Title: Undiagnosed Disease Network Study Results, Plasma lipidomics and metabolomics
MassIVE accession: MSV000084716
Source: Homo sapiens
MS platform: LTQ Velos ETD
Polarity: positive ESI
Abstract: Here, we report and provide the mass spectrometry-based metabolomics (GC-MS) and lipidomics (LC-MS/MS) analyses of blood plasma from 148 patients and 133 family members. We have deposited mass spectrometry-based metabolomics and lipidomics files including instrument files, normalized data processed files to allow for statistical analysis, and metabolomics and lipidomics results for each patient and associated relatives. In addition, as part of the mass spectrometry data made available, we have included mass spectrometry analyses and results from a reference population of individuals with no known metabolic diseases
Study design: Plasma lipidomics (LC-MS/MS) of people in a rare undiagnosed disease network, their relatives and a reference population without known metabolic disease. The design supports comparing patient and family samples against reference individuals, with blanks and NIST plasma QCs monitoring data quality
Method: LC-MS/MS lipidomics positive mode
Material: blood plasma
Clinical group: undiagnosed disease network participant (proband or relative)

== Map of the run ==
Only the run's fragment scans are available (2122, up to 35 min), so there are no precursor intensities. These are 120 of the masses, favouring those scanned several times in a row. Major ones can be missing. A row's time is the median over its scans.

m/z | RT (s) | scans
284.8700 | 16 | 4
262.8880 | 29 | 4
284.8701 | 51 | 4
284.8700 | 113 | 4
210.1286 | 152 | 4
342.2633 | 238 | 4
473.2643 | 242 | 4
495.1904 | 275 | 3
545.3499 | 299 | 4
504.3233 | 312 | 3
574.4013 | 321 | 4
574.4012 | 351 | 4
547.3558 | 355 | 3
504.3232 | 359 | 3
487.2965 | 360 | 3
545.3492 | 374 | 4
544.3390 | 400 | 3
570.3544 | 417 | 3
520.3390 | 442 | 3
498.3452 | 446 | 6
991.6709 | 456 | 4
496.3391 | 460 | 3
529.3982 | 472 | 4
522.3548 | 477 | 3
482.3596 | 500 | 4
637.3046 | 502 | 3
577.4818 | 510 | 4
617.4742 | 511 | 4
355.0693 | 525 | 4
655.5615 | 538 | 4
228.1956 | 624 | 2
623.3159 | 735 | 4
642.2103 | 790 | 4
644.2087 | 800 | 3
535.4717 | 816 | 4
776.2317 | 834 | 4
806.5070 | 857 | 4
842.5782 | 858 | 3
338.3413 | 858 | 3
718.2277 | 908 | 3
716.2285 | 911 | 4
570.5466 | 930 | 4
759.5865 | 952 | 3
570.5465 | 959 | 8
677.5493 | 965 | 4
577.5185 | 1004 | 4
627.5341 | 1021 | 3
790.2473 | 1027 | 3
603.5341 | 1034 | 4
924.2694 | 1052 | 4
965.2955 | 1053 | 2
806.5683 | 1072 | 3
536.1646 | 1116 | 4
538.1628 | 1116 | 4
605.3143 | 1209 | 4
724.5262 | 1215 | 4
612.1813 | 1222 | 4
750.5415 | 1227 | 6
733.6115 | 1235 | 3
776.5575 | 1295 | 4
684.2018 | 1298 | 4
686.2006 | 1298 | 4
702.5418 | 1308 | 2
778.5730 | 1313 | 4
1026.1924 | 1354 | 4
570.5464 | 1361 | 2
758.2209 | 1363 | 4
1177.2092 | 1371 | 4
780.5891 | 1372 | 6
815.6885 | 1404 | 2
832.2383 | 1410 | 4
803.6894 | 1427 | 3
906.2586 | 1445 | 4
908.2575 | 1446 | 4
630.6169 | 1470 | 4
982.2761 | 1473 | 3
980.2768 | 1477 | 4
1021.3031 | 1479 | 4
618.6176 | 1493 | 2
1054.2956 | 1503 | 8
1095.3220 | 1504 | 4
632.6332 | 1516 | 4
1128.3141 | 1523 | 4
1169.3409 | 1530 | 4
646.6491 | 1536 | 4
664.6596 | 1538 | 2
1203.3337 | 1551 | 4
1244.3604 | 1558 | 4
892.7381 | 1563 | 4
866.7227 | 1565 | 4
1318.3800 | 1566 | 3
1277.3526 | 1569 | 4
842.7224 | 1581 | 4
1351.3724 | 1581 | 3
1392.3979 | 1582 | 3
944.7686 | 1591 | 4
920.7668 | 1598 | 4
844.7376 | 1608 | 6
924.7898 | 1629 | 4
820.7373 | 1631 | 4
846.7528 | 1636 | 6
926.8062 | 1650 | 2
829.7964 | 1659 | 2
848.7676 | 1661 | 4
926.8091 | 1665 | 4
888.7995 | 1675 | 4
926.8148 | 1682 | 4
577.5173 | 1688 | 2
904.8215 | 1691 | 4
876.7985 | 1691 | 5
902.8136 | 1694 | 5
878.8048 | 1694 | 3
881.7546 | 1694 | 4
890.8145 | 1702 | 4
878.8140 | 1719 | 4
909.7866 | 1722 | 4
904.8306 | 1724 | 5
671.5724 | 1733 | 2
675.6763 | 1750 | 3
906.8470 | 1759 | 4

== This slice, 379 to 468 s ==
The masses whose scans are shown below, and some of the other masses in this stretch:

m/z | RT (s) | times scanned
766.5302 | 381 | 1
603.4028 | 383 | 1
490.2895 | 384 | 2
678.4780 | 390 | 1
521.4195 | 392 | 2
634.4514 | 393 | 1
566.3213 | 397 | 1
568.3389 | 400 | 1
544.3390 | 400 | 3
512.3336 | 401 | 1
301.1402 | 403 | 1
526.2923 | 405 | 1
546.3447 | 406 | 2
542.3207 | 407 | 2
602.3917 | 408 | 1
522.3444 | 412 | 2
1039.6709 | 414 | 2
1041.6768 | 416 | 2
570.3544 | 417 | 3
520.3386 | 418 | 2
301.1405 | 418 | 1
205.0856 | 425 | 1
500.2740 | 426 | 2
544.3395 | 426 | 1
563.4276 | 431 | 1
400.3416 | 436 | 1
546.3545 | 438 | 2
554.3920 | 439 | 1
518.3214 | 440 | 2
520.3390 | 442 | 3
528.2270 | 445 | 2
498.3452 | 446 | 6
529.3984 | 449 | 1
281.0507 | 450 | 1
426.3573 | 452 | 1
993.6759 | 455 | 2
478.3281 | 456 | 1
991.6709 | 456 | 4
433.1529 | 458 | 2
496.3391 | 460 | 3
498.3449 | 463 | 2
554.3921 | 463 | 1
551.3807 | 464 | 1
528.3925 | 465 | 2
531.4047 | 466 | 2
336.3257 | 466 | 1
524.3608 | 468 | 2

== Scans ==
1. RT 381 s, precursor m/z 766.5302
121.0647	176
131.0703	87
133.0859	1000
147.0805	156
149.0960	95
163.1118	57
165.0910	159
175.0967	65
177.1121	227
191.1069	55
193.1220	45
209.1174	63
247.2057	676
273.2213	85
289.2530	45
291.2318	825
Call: [M+NH4]+ of C39H72O13; a weak lead is CCCCCCCCCc1ccc(OCCOCCOCCOCCOCCOCCOCCOCCOCCOCCOCCOCCO)cc1 or something close to it. Likely class: Phenol ethers.
Assigned peaks:
121.0647 C8H9O+
131.0703 C6H11O3+
133.0859 C6H13O3+
147.0805 C10H11O+
149.0960 C10H13O+
163.1118 C11H15O+
165.0910 C10H13O2+
175.0967 C8H15O4+
177.1121 C8H17O4+
191.1069 C12H15O2+
193.1220 C12H17O2+
209.1174 C12H17O3+
247.2057 C17H27O+
273.2213 C19H29O+
289.2530 C20H33O+
291.2318 C19H31O2+
Ranked candidates for C39H72O13 [M+NH4]+:
CCCCCCCCCc1ccc(OCCOCCOCCOCCOCCOCCOCCOCCOCCOCCOCCOCCO)cc1, p=0.36
CCC(C)CCC(CC)c1ccc(OCCOCCOCCOCCOCCOCCOCCOCCOCCOCCOCCOCCO)cc1, p=0.04
CCCCCCC(C)(C)c1ccc(OCCOCCOCCOCCOCCOCCOCCOCCOCCOCCOCCOCCO)cc1, p=0.03
none of these, p=0.57

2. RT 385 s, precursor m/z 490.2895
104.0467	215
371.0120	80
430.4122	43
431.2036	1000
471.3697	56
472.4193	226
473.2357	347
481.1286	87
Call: Tentative composition C22H46NNaO7P+.

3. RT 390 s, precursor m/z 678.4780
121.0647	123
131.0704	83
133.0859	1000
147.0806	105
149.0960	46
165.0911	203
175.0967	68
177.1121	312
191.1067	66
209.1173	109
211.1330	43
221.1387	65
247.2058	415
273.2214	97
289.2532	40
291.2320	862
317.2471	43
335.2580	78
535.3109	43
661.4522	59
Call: [M+NH4]+ of C35H64O11; a weak lead is CCCCCCCCCc1ccc(OCCOCCOCCOCCOCCOCCOCCOCCOCCOCCO)cc1 or something close to it.
Assigned peaks:
121.0647 C8H9O+
131.0704 C6H11O3+
133.0859 C6H13O3+
147.0806 C10H11O+
149.0960 C10H13O+
165.0911 C10H13O2+
175.0967 C8H15O4+
177.1121 C8H17O4+
191.1067 C12H15O2+
209.1173 C12H17O3+
211.1330 C12H19O3+
221.1387 C10H21O5+
247.2058 C17H27O+
273.2214 C19H29O+
289.2532 C20H33O+
291.2320 C19H31O2+
317.2471 C21H33O2+
335.2580 C21H35O3+
535.3109 C26H47O11+
661.4522 C35H65O11+ (NH3 lost)
Ranked candidates for C35H64O11 [M+NH4]+:
CCCCCCCCCc1ccc(OCCOCCOCCOCCOCCOCCOCCOCCOCCOCCO)cc1, p=0.34
CC(C)CC(C)CC(C)c1ccc(OCCOCCOCCOCCOCCOCCOCCOCCOCCOCCO)cc1, p=0.06
CCC(C)CCC(CC)c1ccc(OCCOCCOCCOCCOCCOCCOCCOCCOCCOCCO)cc1, p=0.06
CCCCCCC(C)(C)c1ccc(OCCOCCOCCOCCOCCOCCOCCOCCOCCOCCO)cc1, p=0.04
CC(C)CCCCCCc1ccc(OCCOCCOCCOCCOCCOCCOCCOCCOCCOCCO)cc1, p=0.03
none of these, p=0.47

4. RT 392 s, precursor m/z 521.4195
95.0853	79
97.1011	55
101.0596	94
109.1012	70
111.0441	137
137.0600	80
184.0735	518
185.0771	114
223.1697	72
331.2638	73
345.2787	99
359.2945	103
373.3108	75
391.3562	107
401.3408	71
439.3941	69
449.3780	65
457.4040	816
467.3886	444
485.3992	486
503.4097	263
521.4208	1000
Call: Precursor loses H2O to 503.4097, 2 H2O to 485.3992, 3 H2O to 467.3886, CH2O2 + H2O to 457.4040. Small ions: 137.0600 C8H9O2+, 111.0441 C6H7O2+, 109.1012 C8H13+, 101.0596 C5H9O2+, 97.1011 C7H13+, 95.0853 C7H11+. No confident formula. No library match.

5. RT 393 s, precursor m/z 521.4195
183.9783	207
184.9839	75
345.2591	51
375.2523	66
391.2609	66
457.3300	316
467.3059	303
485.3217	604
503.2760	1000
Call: Tentative composition C32H57O5+. A better scan would help confirm this. Much of the strong signal is not assigned to this ion.

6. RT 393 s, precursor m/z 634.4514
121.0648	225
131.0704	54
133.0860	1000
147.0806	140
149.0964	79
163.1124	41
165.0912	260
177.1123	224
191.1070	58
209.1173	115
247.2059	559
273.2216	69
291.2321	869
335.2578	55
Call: Tentatively Nonoxynol-9, CCCCCCCCCc1ccc(OCCOCCOCCOCCOCCOCCOCCOCCOCCO)cc1 (C33H60O10, [M+NH4]+).
Assigned peaks:
121.0648 C8H9O+
131.0704 C6H11O3+
133.0860 C6H13O3+
147.0806 C10H11O+
149.0964 C10H13O+
163.1124 C11H15O+
165.0912 C10H13O2+
177.1123 C8H17O4+
191.1070 C12H15O2+
209.1173 C12H17O3+
247.2059 C17H27O+
273.2216 C19H29O+
291.2321 C19H31O2+
335.2578 C21H35O3+
Ranked candidates for C33H60O10 [M+NH4]+:
Nonoxynol-9, CCCCCCCCCc1ccc(OCCOCCOCCOCCOCCOCCOCCOCCOCCO)cc1, p=0.52
CCC(C)CCC(CC)c1ccc(OCCOCCOCCOCCOCCOCCOCCOCCOCCO)cc1, p=0.07
CCC(C)CC(C)(CC)c1ccc(OCCOCCOCCOCCOCCOCCOCCOCCOCCO)cc1, p=0.06
CCCCCCC(C)(C)c1ccc(OCCOCCOCCOCCOCCOCCOCCOCCOCCO)cc1, p=0.05
none of these, p=0.30

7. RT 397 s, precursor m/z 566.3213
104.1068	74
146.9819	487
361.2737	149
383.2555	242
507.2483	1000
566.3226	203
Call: Likely the lipid LPC 20:4 (C28H50NO7P, [M+Na]+).
Assigned peaks:
104.1068 C5H14NO+
146.9819 C2H5NaO4P+
361.2737 C23H37O3+
507.2483 C25H41NaO7P+ (C3H9N lost)
566.3226 precursor

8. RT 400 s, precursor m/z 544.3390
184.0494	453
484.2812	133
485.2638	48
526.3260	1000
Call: Comes out with scan 7, and together they fit one molecule, C28H50NO7P, as [M+Na]+ there and [M+H]+ here. That would make the ion C28H51NO7P+.

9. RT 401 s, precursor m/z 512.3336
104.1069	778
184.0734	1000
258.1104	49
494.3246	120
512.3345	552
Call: Tentatively the lipid LPC 16:0;O (C24H50NO8P, [M+H]+).
Assigned peaks:
104.1069 C5H14NO+
184.0734 C5H15NO4P+
258.1104 C8H21NO6P+
494.3246 C24H49NO7P+ (H2O lost)
512.3345 precursor

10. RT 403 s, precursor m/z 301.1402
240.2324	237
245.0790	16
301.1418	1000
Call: Tentative composition C16H22NaO4+.

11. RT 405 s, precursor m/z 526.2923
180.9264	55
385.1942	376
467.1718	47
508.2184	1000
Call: Tentative composition C27H45NO7P+. A better scan would help confirm this. Much of the strong signal is not assigned to this ion.

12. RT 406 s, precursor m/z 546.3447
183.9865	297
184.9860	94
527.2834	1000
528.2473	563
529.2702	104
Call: Tentative composition C28H51NO7P+. The selected precursor is its M+2 isotope peak.

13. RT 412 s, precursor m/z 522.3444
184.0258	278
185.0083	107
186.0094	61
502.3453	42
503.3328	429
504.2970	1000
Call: Tentative composition C26H51NO7P+. The selected precursor is its M+2 isotope peak.

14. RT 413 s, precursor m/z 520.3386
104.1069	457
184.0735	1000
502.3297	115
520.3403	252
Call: Lipid: LPC 18:2 (C26H50NO7P, [M+H]+).
Assigned peaks:
104.1069 C5H14NO+
184.0735 C5H15NO4P+
502.3297 C26H49NO6P+ (H2O lost)
520.3403 precursor

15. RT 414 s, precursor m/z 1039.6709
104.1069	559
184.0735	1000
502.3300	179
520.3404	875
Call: Appears at about the same time as scan 14, and together they fit one molecule, C26H50NO7P, as [M+H]+ there and [2M+H]+ here. That would make the ion C52H101N2O14P2+.
Assigned peaks:
104.1069 C5H14NO+
184.0735 C5H15NO4P+

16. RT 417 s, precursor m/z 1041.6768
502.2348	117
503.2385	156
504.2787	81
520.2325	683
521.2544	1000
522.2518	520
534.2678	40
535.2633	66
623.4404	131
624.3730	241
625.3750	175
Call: Tentative composition C52H101N2O14P2+. The selected precursor is its M+2 isotope peak.

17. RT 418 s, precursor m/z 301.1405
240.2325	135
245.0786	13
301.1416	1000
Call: Tentative composition C16H22NaO4+. A better scan would help confirm this.

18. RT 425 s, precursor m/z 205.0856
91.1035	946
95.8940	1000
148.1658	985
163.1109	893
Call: Tentative composition C12H13O3+.

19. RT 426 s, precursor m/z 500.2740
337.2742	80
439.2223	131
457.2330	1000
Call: Tentatively the lipid LPE 18:2 (C23H44NO7P, [M+Na]+).
Assigned peaks:
337.2742 C21H37O3+
439.2223 C21H37NaO6P+ (C2H7NO lost)
457.2330 C21H39NaO7P+ (C2H5N lost)

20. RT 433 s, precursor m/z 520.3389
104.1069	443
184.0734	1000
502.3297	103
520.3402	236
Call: Likely formula C26H50NO7P ([M+H]+, ion C26H51NO7P+). Likely class: Glycerophospholipids.
Assigned peaks:
104.1069 C5H14NO+
184.0734 C5H15NO4P+
502.3297 C26H49NO6P+ (H2O lost)
520.3402 precursor

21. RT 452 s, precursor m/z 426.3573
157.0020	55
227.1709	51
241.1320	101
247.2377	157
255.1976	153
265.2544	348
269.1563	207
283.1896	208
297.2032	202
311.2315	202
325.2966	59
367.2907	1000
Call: Tentative composition C25H48NO4+. Much of the strong signal is not assigned to this ion.

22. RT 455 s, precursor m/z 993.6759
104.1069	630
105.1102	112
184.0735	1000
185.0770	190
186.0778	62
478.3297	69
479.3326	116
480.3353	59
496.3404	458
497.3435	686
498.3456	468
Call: Tentative composition C48H101N2O14P2+. The selected precursor is its M+2 isotope peak.

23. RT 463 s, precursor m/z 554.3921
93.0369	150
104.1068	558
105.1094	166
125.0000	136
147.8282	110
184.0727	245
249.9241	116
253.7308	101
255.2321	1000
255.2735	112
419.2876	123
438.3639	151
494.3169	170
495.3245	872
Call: Tentative composition C26H57N3O7P+. A better scan would help confirm this.

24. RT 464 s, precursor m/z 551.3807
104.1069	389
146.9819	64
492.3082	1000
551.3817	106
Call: Precursor loses C3H9N to 492.3082. Small ions: 104.1069 C5H14NO+. Commonly read as 104.1069 (choline), though other structures fit. No confident formula. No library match.

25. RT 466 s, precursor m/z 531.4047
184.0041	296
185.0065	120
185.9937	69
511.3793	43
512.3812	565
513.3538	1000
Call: Tentative composition C33H55O5+. A better scan would help confirm this. Much of the strong signal is not assigned to this ion.

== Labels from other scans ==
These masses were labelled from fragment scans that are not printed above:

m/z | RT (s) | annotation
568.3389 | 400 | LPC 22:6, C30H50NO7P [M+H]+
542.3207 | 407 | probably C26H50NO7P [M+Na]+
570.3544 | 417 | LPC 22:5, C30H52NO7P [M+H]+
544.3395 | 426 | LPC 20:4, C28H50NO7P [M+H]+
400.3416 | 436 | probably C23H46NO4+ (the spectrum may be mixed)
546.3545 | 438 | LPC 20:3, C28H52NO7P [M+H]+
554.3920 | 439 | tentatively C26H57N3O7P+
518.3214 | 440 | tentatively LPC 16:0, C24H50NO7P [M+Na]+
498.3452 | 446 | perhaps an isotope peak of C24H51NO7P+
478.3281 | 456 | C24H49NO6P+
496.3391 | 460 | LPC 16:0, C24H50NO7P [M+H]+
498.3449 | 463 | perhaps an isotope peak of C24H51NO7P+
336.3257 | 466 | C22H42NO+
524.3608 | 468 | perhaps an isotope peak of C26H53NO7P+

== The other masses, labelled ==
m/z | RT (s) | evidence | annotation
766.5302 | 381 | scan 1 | tentatively CCCCCCCCCc1ccc(OCCOCCOCCOCCOCCOCCOCCOCCOCCOCCOCCOCCO)cc1 or an isomer, C39H72O13 [M+NH4]+, usually a lab contaminant
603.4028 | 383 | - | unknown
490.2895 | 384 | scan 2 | tentatively C22H46NNaO7P+
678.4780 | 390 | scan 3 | tentatively CCCCCCCCCc1ccc(OCCOCCOCCOCCOCCOCCOCCOCCOCCOCCO)cc1 or an isomer, C35H64O11 [M+NH4]+, usually a lab contaminant
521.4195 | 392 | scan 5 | tentatively C32H57O5+ (the spectrum may be mixed)
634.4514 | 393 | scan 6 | tentatively Nonoxynol-9, C33H60O10 [M+NH4]+, usually a lab contaminant
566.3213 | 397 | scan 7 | likely LPC 20:4, C28H50NO7P [M+Na]+
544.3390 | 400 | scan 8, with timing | probably [M+H]+ of the molecule that gives 566.3213 (likely LPC 20:4)
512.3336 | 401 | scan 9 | tentatively LPC 16:0;O, C24H50NO8P [M+H]+
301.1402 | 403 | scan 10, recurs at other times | tentatively C16H22NaO4+ (perhaps background, or a peak's tail)
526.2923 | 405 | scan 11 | tentatively C27H45NO7P+ (the spectrum may be mixed)
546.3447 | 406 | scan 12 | perhaps an isotope peak of C28H51NO7P+
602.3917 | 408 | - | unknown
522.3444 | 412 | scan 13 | perhaps an isotope peak of C26H51NO7P+
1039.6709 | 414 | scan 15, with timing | probably [2M+H]+ of the molecule that gives 520.3386 (LPC 18:2)
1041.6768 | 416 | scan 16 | perhaps an isotope peak of C52H101N2O14P2+
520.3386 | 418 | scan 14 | LPC 18:2, C26H50NO7P [M+H]+
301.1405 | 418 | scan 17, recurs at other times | tentatively C16H22NaO4+ (perhaps background, or a peak's tail)
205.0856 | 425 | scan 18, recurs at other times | tentatively C12H13O3+ (perhaps background, or a peak's tail)
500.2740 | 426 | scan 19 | tentatively LPE 18:2, C23H44NO7P [M+Na]+
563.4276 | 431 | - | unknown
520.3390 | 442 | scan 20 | probably C26H50NO7P [M+H]+
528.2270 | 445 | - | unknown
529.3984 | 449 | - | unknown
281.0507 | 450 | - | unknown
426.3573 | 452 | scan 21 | tentatively C25H48NO4+ (the spectrum may be mixed)
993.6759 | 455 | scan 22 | perhaps an isotope peak of C48H101N2O14P2+
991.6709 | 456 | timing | probably [2M+H]+ of the molecule that gives 496.3391 (LPC 16:0)
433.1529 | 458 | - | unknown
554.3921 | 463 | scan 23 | tentatively C26H57N3O7P+
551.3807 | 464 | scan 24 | unknown
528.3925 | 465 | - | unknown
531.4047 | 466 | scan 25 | tentatively C33H55O5+ (the spectrum may be mixed)

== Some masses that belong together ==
- At 397 s, 2 masses probably come from one molecule, likely LPC 20:4 (C28H50NO7P): 566.3213 [M+Na]+ and 544.3390 [M+H]+.
- At 418 s, 2 masses probably come from one molecule, LPC 18:2 (C26H50NO7P): 520.3386 [M+H]+ and 1039.6709 [2M+H]+.
- At 460 s, 2 masses probably come from one molecule, LPC 16:0 (C24H50NO7P): 496.3391 [M+H]+ and 991.6709 [2M+H]+.